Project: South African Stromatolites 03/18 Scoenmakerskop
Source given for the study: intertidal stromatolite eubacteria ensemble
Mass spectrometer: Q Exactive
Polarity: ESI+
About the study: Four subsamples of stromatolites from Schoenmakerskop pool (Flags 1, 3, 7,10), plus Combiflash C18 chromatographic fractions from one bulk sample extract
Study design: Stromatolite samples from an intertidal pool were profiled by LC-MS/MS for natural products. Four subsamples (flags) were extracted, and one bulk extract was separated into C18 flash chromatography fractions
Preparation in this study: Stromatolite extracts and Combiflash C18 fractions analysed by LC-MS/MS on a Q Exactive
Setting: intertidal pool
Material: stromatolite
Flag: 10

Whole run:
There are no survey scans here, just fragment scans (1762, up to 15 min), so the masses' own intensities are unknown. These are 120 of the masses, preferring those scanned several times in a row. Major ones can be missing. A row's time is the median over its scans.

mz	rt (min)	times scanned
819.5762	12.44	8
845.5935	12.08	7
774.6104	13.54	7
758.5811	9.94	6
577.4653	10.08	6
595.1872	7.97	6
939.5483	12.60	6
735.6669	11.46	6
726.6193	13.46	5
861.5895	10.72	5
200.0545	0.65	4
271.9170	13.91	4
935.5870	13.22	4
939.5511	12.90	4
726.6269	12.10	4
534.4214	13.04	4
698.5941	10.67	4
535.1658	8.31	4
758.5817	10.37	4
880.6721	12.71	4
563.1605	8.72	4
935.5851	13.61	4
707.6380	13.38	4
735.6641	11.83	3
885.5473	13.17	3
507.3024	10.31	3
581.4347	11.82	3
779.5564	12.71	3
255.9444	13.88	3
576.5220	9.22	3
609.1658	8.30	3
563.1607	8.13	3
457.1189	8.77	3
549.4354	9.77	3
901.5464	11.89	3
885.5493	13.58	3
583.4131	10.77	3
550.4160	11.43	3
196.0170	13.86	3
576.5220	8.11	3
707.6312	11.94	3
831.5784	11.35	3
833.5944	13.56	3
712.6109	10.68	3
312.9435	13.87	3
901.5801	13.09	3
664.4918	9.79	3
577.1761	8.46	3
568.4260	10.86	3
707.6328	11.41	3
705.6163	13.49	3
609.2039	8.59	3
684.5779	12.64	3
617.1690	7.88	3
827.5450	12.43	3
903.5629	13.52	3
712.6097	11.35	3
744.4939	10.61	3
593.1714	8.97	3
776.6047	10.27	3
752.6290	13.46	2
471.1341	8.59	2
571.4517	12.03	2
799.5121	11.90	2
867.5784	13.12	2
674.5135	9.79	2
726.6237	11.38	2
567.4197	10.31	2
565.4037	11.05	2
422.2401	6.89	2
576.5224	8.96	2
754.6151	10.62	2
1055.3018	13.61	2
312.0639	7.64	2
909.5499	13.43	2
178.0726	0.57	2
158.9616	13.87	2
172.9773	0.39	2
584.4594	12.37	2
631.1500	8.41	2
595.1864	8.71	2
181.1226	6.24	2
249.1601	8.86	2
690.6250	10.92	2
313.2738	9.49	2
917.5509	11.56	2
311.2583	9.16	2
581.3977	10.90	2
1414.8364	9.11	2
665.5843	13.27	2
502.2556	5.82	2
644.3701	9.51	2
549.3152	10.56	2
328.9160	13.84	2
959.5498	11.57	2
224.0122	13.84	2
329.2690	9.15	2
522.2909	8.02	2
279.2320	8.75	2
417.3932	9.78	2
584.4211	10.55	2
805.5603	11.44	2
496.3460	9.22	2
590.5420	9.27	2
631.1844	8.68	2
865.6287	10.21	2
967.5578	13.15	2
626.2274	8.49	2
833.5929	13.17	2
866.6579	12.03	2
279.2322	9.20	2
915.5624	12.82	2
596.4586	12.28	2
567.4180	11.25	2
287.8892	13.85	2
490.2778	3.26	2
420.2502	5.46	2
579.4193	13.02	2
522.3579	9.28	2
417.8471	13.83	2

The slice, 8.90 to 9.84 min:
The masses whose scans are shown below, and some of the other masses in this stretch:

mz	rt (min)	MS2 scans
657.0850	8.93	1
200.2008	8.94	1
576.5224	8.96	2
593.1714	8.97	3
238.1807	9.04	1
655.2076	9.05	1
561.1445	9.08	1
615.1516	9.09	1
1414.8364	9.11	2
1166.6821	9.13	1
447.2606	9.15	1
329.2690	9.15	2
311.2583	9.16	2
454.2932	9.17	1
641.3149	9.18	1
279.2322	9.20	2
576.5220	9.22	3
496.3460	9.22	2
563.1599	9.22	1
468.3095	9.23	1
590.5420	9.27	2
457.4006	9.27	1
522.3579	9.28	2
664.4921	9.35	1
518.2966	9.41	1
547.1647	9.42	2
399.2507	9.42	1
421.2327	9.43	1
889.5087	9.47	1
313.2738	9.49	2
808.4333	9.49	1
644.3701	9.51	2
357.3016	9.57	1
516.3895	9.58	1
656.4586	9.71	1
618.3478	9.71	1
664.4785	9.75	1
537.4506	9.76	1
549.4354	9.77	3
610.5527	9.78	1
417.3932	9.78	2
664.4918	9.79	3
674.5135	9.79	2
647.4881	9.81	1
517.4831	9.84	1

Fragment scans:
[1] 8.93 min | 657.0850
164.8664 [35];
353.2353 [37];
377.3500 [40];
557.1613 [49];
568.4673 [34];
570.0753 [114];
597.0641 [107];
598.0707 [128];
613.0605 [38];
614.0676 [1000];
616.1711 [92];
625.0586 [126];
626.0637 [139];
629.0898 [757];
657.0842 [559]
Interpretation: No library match. Formula: undetermined. Losses from the precursor: CO to 629.0898, CH4O to 625.0586, C2H4O2 to 597.0641.

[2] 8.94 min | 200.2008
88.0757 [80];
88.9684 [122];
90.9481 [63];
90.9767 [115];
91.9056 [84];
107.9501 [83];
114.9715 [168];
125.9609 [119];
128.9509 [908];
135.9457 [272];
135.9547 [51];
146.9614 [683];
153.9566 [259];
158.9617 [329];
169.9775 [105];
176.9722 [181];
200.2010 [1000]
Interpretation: Tentative composition C12H26NO+. Some main peaks are unassigned, so the spectrum may be mixed.

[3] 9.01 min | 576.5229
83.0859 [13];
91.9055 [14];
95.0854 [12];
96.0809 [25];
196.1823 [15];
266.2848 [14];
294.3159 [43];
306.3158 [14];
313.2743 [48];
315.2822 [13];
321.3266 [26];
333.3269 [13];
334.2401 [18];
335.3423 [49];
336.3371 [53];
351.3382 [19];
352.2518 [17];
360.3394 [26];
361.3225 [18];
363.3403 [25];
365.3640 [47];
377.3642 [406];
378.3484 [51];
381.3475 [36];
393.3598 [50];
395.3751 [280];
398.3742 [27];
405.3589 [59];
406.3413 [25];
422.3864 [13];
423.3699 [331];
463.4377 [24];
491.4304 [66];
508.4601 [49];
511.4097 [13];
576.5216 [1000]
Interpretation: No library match. Formula: undetermined. Losses from the precursor: C5H8 to 508.4601. Fragments with one fitting formula: 96.0809 C6H10N+.

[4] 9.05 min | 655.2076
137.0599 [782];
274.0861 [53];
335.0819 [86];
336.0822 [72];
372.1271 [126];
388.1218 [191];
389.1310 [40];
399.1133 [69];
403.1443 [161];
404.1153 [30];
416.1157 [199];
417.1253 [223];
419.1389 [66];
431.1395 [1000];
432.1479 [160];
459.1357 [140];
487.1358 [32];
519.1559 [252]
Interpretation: Tentative composition C39H31N2O8+. Confidence 0.57.
Peak assignments:
  137.0599: C8H9O2+
  274.0861: C18H12NO2+
  372.1271: C26H16N2O+•
  388.1218: C26H16N2O2+•
  399.1133: C27H15N2O2+
  403.1443: C27H19N2O2+
  416.1157: C27H16N2O3+•
  417.1253: C27H17N2O3+
  419.1389: C27H19N2O3+
  431.1395: C28H19N2O3+
  432.1479: C28H20N2O3+•
  459.1357: C29H19N2O4+
  519.1559: C31H23N2O6+

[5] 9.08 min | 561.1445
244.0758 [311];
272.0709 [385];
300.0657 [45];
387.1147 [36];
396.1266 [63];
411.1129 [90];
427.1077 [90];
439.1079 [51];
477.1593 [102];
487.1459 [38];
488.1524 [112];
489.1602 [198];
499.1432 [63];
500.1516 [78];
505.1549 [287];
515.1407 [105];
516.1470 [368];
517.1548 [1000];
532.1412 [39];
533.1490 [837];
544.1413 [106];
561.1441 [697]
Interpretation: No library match. Formula candidates: C36H21N2O5+, score 0.18. Losses from the precursor: CO to 533.1490, CO2 to 517.1548, CH2O2 to 515.1407.

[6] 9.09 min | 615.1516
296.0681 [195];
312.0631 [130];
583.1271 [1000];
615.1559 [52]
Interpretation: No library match. Formula candidates: C21H31N2O19+, score 0.10. Losses from the precursor: CH4O to 583.1271.

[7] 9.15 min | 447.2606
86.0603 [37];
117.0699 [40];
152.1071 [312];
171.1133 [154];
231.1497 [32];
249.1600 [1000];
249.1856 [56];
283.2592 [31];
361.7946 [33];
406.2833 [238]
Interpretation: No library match. Formula candidates: C23H35N4O5+, score 0.14. Fragments with one fitting formula: 171.1133 C8H15N2O2+, 152.1071 C9H14NO+.

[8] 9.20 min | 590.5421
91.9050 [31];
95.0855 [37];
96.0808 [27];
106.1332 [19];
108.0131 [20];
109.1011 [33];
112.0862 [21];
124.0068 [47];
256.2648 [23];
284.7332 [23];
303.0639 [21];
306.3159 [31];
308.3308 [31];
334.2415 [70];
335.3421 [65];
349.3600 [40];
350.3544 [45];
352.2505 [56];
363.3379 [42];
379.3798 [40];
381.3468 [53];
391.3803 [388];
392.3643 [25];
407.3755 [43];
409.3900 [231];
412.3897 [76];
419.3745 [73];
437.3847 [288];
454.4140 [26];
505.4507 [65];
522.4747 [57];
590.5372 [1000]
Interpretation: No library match. Formula: undetermined. Fragments with one fitting formula: 109.1011 C8H13+, 96.0808 C6H10N+, 95.0855 C7H11+.

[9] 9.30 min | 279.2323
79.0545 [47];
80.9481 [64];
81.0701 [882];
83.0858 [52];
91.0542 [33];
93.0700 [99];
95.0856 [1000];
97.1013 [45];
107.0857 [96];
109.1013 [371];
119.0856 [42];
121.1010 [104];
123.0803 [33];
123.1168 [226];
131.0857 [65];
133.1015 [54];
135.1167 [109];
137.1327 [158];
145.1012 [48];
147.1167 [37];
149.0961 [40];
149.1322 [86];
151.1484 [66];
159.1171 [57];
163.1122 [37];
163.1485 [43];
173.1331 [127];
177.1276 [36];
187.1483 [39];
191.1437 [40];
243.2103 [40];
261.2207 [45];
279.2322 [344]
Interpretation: FA 18:3, C18H30O2, [M+H]+ (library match).
Peak assignments:
  79.0545: C6H7+
  81.0701: C6H9+
  83.0858: C6H11+
  91.0542: C7H7+
  93.0700: C7H9+
  95.0856: C7H11+
  97.1013: C7H13+
  107.0857: C8H11+
  109.1013: C8H13+
  119.0856: C9H11+
  121.1010: C9H13+
  123.0803: C8H11O+
  123.1168: C9H15+
  131.0857: C10H11+
  133.1015: C10H13+
  135.1167: C10H15+
  137.1327: C10H17+
  145.1012: C11H13+
  147.1167: C11H15+
  149.0961: C10H13O+
  149.1322: C11H17+
  151.1484: C11H19+
  163.1122: C11H15O+
  163.1485: C12H19+
  177.1276: C12H17O+
  191.1437: C13H19O+
  243.2103: C18H27+
  261.2207: C18H29O+
  279.2322: C18H31O2+ (precursor)

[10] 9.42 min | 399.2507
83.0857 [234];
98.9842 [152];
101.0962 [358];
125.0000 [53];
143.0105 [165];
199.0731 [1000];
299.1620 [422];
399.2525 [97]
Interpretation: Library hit: Tri(butoxyethyl)phosphate; C18H39O7P; [M+H]+; O(CCCC)CCOP(=O)(OCCOCCCC)OCCOCCCC.
Peak assignments:
  83.0857: C6H11+
  98.9842: H4O4P+
  101.0962: C6H13O+
  125.0000: C2H6O4P+
  143.0105: C2H8O5P+
  199.0731: C6H16O5P+
  299.1620: C12H28O6P+
  399.2525: C18H40O7P+ (precursor)

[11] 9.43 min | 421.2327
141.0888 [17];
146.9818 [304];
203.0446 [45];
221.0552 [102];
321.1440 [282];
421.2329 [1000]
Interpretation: Comes out with scan 10, and together they fit one molecule, C18H39O7P, as [M+H]+ there and [M+Na]+ here. The ion is then C18H39NaO7P+.
Peak assignments:
  141.0888: C6H14NaO2+
  146.9818: C2H5NaO4P+
  203.0446: C6H13NaO4P+
  221.0552: C6H15NaO5P+
  321.1440: C12H27NaO6P+
  421.2329: C18H39NaO7P+ (precursor)

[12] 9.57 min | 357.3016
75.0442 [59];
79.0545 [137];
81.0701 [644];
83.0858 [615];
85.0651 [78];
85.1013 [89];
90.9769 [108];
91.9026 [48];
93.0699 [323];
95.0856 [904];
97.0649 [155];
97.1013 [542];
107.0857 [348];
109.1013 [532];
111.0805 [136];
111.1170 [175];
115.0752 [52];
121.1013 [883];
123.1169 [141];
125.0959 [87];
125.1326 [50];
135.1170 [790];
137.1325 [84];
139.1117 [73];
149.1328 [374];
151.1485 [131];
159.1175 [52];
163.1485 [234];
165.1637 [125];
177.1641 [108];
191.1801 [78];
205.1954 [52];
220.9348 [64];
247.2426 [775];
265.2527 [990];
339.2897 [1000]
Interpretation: Lipid MG 18:1 (C21H40O4, [M+H]+), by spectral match.
Peak assignments:
  81.0701: C6H9+
  83.0858: C6H11+
  85.1013: C6H13+
  93.0699: C7H9+
  95.0856: C7H11+
  97.0649: C6H9O+
  97.1013: C7H13+
  107.0857: C8H11+
  109.1013: C8H13+
  111.0805: C7H11O+
  111.1170: C8H15+
  121.1013: C9H13+
  123.1169: C9H15+
  125.0959: C8H13O+
  135.1170: C10H15+
  137.1325: C10H17+
  139.1117: C9H15O+
  149.1328: C11H17+
  151.1485: C11H19+
  163.1485: C12H19+
  165.1637: C12H21+
  177.1641: C13H21+
  191.1801: C14H23+
  247.2426: C18H31+
  265.2527: C18H33O+
  339.2897: C21H39O3+

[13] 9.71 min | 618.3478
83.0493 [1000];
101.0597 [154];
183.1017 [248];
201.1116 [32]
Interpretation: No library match. Formula candidates: C30H52NO12+, score 0.45. Fragments with one fitting formula: 101.0597 C5H9O2+, 83.0493 C5H7O+.

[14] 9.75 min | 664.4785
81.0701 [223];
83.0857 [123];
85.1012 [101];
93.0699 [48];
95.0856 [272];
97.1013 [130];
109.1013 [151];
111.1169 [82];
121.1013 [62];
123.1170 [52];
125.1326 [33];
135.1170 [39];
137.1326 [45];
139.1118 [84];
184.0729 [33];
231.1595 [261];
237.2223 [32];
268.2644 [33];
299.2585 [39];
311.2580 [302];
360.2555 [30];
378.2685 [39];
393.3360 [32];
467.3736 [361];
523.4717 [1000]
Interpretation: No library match. Formula candidates: C38H66NO8+, score 0.86. If right, neutral C38H65NO8, [M+H]+. Assuming C38H66NO8+: fragment formulas: 523.4717 C33H63O4+, 467.3736 C28H51O5+, 311.2580 C19H35O3+, 231.1595 C12H23O4+, 139.1118 C9H15O+, 137.1326 C10H17+, 123.1170 C9H15+, 121.1013 C9H13+, 111.1169 C8H15+, 109.1013 C8H13+, 97.1013 C7H13+, 95.0856 C7H11+, 93.0699 C7H9+, 85.1012 C6H13+, 83.0857 C6H11+, 81.0701 C6H9+.

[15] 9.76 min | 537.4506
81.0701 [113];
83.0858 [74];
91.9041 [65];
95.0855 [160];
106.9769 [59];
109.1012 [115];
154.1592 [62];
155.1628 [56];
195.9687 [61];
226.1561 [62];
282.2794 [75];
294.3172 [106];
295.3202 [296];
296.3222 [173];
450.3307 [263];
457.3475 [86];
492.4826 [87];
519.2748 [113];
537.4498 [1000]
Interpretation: Tentative composition C33H61O5+. This scan alone may not settle the call.

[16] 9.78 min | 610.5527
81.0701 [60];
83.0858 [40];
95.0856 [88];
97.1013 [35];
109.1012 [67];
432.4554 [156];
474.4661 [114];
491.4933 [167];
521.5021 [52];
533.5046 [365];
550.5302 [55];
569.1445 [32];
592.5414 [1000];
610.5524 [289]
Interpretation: C36H72N3O4+; most likely C36H71N3O4 as [M+H]+. No structure assigned. Confidence 0.88.
Peak assignments:
  81.0701: C6H9+
  95.0856: C7H11+
  109.1012: C8H13+
  432.4554: C30H58N+
  474.4661: C32H60NO+
  491.4933: C32H63N2O+
  533.5046: C34H65N2O2+
  550.5302: C34H68N3O2+
  592.5414: C36H70N3O3+
  610.5524: C36H72N3O4+ (precursor)

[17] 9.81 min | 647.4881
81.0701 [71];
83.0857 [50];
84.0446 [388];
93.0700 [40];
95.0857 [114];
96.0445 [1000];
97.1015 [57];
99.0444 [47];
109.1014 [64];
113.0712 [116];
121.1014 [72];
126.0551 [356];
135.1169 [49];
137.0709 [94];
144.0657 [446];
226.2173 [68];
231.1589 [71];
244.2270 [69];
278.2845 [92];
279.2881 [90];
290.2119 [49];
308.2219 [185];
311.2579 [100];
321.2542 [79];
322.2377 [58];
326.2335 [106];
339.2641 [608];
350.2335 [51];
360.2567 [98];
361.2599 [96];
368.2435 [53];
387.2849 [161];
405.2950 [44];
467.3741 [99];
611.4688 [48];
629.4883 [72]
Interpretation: Tentative composition C37H68NaO7+. Another ion of the same compound would help confirm this. Some main peaks are unassigned, so the spectrum may be mixed.

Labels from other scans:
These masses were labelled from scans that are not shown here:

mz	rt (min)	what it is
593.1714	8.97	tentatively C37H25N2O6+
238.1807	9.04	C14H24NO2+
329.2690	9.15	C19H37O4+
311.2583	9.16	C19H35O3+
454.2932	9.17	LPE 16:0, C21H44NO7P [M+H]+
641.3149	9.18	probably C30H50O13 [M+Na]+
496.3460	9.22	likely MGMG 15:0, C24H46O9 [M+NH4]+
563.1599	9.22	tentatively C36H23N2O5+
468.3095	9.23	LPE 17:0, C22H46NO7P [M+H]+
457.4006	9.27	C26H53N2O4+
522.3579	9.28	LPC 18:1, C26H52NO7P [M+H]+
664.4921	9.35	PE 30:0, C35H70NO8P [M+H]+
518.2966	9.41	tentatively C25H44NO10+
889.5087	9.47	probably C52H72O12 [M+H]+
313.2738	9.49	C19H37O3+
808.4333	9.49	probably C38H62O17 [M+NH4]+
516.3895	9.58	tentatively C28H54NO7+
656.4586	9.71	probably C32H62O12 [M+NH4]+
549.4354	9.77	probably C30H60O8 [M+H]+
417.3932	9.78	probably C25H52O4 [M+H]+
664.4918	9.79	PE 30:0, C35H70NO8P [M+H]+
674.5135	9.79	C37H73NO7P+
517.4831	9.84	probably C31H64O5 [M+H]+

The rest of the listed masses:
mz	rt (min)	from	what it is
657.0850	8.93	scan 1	unlabelled
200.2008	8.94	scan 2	tentatively C12H26NO+ (the spectrum may be mixed)
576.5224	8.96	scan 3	unlabelled
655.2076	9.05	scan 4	tentatively C39H31N2O8+
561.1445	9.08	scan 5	unlabelled
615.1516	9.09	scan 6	unlabelled
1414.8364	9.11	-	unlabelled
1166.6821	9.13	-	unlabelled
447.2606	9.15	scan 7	unlabelled
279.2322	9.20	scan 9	putatively FA 18:3, C18H30O2 [M+H]+
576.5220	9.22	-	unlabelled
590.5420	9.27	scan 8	unlabelled
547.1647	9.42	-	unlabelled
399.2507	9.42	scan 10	putatively Tri(butoxyethyl)phosphate, C18H39O7P [M+H]+, usually a lab contaminant
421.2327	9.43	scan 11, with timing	probably [M+Na]+ of the molecule that gives 399.2507 (putatively Tri(butoxyethyl)phosphate), usually a lab contaminant
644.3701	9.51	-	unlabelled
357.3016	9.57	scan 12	putatively MG 18:1, C21H40O4 [M+H]+
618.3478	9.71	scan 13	unlabelled
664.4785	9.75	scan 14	unlabelled
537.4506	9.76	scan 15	tentatively C33H61O5+
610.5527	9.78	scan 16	probably C36H71N3O4 [M+H]+
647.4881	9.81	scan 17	tentatively C37H68NaO7+ (the spectrum may be mixed)

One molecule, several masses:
- At 9.42 min, 2 masses probably come from one molecule, putatively Tri(butoxyethyl)phosphate (C18H39O7P), usually a lab contaminant: 399.2507 [M+H]+ and 421.2327 [M+Na]+.